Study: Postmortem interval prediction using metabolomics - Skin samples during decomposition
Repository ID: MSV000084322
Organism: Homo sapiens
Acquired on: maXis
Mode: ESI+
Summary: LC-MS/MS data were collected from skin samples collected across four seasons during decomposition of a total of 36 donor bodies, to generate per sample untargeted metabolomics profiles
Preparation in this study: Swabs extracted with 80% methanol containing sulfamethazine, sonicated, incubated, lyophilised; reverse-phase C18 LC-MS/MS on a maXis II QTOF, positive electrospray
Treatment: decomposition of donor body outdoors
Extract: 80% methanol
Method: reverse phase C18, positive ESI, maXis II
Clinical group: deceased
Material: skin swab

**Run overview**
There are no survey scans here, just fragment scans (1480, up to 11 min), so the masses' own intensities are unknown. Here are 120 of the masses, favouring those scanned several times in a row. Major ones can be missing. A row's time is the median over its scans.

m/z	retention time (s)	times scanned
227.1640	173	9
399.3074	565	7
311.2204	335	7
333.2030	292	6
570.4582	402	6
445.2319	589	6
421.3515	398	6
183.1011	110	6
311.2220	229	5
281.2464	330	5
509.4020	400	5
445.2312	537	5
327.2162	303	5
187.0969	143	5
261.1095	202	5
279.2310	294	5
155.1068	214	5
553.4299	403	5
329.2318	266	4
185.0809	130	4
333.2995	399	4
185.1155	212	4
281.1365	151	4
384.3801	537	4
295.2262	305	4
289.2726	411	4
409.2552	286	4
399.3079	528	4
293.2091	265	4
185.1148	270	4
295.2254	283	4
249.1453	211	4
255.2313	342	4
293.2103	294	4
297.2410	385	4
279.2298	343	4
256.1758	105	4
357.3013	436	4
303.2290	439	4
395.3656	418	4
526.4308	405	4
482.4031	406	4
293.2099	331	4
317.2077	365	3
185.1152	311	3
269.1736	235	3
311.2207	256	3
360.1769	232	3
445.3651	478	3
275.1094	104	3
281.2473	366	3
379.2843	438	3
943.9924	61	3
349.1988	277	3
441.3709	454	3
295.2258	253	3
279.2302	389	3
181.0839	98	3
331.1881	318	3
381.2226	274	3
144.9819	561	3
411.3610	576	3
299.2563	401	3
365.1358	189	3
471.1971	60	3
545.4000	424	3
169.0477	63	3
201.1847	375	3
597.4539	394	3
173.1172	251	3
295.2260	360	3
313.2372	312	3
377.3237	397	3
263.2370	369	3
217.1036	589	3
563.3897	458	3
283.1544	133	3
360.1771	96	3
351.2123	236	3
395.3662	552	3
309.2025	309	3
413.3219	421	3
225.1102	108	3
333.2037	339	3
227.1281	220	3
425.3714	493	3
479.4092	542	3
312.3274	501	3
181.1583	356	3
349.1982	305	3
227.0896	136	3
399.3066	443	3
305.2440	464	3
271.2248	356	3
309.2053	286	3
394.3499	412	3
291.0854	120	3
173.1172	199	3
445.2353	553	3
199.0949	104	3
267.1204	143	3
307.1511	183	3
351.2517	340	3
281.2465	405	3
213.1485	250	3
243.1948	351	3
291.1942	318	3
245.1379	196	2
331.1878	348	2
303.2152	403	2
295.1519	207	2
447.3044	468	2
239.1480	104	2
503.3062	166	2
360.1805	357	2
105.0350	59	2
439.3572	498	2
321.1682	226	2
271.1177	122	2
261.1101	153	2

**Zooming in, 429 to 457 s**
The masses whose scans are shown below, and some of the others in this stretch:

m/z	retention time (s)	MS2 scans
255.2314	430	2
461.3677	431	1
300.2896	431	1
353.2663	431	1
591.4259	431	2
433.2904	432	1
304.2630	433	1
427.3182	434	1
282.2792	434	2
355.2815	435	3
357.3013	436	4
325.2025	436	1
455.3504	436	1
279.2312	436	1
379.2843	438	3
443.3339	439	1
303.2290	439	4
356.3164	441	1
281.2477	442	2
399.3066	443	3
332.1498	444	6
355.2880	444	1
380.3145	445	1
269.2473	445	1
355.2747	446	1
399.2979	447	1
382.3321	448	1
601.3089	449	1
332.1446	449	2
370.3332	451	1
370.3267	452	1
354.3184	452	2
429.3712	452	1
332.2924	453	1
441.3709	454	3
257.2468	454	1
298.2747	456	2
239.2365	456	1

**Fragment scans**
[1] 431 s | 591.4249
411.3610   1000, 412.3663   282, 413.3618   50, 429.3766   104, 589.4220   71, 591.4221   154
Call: Ion C35H59O7+, likely [M+H]+ of C35H58O7; structure open.
Chance of each structure for C35H58O7 [M+H]+:
- CCC(CCC(C)C1CCC2C3C(=O)C=C4CC(OC5OC(CO)C(O)C(O)C5O)CCC4(C)C3CCC12C)C(C)C 0.47
- something else 0.53
Annotated peaks:
- m/z 591.4221 precursor
- m/z 429.3766 C29H49O2+
- m/z 413.3618 C25H49O4+
- m/z 411.3610 C29H47O+

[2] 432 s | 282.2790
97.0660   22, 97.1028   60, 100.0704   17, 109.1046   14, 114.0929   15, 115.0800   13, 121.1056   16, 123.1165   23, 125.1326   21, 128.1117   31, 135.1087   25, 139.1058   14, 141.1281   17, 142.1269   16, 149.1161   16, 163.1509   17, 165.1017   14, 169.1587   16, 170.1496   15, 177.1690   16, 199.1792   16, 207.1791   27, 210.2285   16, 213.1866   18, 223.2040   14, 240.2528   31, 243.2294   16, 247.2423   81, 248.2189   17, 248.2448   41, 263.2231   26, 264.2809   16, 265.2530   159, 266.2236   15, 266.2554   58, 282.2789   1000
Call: The ion is C18H36NO+.
Annotated peaks:
- m/z 282.2789 precursor
- m/z 265.2530 C18H33O+
- m/z 247.2423 C18H31+
- m/z 223.2040 C15H27O+
- m/z 169.1587 C11H21O+
- m/z 141.1281 C9H17O+
- m/z 125.1326 C9H17+
- m/z 123.1165 C9H15+
- m/z 114.0929 C6H12NO+
- m/z 97.1028 C7H13+
- m/z 97.0660 C6H9O+

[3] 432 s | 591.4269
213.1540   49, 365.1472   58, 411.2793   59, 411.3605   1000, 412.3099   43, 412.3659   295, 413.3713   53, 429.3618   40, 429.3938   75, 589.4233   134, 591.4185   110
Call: Best ion formula, uncertain: C35H59O7+.
Chance of each structure for C35H58O7 [M+H]+:
- CCC(CCC(C)C1CCC2C3C(=O)C=C4CC(OC5OC(CO)C(O)C(O)C5O)CCC4(C)C3CCC12C)C(C)C 0.47
- something else 0.53
Annotated peaks:
- m/z 429.3938 C26H53O4+
- m/z 429.3618 C25H49O5+
- m/z 411.3605 C29H47O+

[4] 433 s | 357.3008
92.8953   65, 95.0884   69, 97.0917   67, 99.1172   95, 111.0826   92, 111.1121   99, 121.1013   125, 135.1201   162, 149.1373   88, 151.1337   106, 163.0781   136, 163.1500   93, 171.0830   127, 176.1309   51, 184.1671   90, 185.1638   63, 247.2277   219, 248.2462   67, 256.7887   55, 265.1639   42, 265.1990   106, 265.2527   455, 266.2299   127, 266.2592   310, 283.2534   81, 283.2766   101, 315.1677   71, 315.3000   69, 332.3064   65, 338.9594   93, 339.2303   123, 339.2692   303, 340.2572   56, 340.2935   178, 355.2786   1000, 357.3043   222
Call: The ion is C21H41O4+. A better scan would help confirm this. Much of the strong signal is not assigned to this ion.

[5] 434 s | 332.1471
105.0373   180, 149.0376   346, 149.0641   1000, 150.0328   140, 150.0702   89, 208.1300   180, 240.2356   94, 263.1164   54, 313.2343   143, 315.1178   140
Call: The ion is C18H22NO5+. A better scan would help confirm this. Much of the strong signal is not assigned to this ion.

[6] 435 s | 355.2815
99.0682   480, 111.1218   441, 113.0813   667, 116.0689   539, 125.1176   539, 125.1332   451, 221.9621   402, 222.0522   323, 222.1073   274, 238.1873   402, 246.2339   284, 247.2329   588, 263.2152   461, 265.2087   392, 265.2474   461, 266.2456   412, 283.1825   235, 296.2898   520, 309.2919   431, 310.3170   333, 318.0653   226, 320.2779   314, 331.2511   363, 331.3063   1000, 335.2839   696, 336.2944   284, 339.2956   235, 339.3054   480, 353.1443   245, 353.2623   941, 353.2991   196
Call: Fragments with one fitting formula: 125.1332 C9H17+, 116.0689 C5H10NO2+. No formula scored well. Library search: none.

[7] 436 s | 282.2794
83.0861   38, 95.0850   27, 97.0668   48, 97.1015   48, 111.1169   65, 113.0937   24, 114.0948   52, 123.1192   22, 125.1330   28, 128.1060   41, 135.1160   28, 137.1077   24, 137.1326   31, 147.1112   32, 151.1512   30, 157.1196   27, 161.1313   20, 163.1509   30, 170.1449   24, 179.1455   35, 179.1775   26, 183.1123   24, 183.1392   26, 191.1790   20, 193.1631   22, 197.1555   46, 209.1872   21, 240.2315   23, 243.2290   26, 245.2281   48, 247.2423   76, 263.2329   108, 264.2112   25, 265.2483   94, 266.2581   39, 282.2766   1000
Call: Best ion formula, uncertain: C18H36NO+.

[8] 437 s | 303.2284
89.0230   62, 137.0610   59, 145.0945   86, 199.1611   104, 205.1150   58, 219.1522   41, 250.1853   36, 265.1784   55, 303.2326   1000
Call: The ion is C18H32NaO2+. Another ion of the same compound would help confirm this.

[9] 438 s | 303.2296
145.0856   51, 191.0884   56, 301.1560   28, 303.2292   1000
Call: Best ion formula, uncertain: C18H32NaO2+. Another ion of the same compound would help confirm this.

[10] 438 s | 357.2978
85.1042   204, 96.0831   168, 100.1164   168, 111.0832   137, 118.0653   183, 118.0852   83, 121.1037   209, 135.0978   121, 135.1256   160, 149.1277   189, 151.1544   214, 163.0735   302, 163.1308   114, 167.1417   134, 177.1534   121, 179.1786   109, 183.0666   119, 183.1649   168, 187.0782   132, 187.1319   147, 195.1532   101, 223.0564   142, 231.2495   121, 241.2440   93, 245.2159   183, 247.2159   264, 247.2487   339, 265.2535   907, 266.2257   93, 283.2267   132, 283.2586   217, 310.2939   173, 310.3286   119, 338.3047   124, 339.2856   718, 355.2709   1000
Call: Precursor loses H2O to 339.2856. Fragments with one fitting formula: 118.0852 C5H12NO2+. No formula scored well. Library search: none.

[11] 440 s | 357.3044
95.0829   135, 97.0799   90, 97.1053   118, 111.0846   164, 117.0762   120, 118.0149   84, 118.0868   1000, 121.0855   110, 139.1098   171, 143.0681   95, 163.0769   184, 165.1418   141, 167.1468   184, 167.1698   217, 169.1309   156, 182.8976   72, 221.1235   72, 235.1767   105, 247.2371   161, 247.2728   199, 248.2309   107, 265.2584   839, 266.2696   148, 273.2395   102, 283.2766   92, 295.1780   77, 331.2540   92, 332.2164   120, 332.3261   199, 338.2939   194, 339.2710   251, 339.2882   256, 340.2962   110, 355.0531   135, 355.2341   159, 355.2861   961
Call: Fragments with one fitting formula: 121.0855 C5H13O3+, 118.0868 C5H12NO2+. No formula scored well. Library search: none.

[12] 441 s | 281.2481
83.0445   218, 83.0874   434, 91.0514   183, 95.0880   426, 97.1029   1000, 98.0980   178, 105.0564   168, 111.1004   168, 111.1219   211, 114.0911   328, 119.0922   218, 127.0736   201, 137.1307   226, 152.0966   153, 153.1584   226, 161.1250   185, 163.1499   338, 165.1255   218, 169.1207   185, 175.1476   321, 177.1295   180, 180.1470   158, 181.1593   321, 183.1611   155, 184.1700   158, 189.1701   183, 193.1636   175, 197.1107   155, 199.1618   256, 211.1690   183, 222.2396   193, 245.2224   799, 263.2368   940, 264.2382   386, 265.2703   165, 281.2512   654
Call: Precursor loses H2O to 263.2368. Fragments with one fitting formula: 163.1499 C12H19+, 97.1029 C7H13+. No formula scored well. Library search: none.

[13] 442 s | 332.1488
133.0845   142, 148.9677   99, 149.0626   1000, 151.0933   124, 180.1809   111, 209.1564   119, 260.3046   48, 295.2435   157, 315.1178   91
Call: The ion is C18H22NO5+. A better scan would help confirm this. Much of the strong signal is not assigned to this ion.

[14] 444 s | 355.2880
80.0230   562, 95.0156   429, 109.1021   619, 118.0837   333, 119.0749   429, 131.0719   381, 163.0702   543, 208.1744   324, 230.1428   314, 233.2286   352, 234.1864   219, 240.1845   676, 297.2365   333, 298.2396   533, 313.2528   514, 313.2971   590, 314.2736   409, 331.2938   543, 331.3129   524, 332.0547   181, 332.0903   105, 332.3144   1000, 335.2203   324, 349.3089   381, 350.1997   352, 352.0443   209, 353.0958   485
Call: Fragments with one fitting formula: 109.1021 C8H13+, 80.0230 C3H2N3+. No formula scored well. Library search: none.

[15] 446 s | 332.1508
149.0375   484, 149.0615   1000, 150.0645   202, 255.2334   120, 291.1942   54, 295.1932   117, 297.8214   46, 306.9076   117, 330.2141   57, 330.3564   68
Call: The ion is C18H22NO5+. A better scan would help confirm this.
Annotated peaks:
- m/z 149.0615 C9H9O2+

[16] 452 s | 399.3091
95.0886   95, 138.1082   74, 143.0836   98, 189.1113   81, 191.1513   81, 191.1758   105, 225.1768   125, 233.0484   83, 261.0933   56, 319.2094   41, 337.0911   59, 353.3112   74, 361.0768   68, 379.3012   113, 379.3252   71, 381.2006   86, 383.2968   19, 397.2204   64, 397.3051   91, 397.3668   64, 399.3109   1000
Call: Best ion formula, uncertain: C23H43O5+. A better scan would help confirm this.

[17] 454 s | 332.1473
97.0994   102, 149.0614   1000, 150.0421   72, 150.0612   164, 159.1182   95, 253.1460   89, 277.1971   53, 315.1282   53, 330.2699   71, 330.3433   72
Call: Likely Diethylene glycol dibenzoate, O=C(OCCOCCOC(=O)c1ccccc1)c1ccccc1 (C18H18O5, [M+NH4]+).
Chance of each structure for C18H18O5 [M+NH4]+:
- Diethylene glycol dibenzoate, O=C(OCCOCCOC(=O)c1ccccc1)c1ccccc1 0.75
- something else 0.25
Annotated peaks:
- m/z 159.1182 C12H15+
- m/z 149.0614 C9H9O2+ (*CCOC(=O)c1ccccc1)
- m/z 97.0994 C7H13+

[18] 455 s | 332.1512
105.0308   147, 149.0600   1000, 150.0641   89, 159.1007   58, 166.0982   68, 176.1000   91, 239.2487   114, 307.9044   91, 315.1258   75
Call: The ion is C18H22NO5+. A better scan would help confirm this.
Annotated peaks:
- m/z 315.1258 C18H19O5+
- m/z 159.1007 C8H15O3+
- m/z 149.0600 C9H9O2+

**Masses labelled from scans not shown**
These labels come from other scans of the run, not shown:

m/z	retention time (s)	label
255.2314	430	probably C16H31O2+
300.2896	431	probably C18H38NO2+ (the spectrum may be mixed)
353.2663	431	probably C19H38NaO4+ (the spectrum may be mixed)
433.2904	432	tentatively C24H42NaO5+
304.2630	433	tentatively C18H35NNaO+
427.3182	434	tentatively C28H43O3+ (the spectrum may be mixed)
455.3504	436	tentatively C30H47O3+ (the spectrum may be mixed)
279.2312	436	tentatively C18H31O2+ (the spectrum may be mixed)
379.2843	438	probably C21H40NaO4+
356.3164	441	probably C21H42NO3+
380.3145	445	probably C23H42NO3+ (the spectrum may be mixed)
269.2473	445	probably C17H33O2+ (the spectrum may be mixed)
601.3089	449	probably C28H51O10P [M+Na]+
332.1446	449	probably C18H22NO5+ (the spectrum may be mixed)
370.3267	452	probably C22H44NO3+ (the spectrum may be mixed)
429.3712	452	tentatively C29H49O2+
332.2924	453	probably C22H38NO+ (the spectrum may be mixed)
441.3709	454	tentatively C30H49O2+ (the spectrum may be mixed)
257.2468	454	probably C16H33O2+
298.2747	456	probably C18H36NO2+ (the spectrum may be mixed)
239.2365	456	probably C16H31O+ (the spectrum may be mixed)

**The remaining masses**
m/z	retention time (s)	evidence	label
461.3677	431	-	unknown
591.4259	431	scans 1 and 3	probably C35H58O7 [M+H]+
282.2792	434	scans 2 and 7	C18H36NO+
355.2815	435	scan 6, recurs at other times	unknown (perhaps background, or a peak's tail)
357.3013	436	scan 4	probably C21H41O4+ (the spectrum may be mixed)
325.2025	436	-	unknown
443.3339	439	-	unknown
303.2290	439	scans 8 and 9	probably C18H32NaO2+
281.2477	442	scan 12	unknown
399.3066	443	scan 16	tentatively C23H43O5+
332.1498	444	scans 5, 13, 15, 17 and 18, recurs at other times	likely Diethylene glycol dibenzoate, C18H18O5 [M+NH4]+, usually a lab contaminant (perhaps background, or a peak's tail)
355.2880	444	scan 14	unknown
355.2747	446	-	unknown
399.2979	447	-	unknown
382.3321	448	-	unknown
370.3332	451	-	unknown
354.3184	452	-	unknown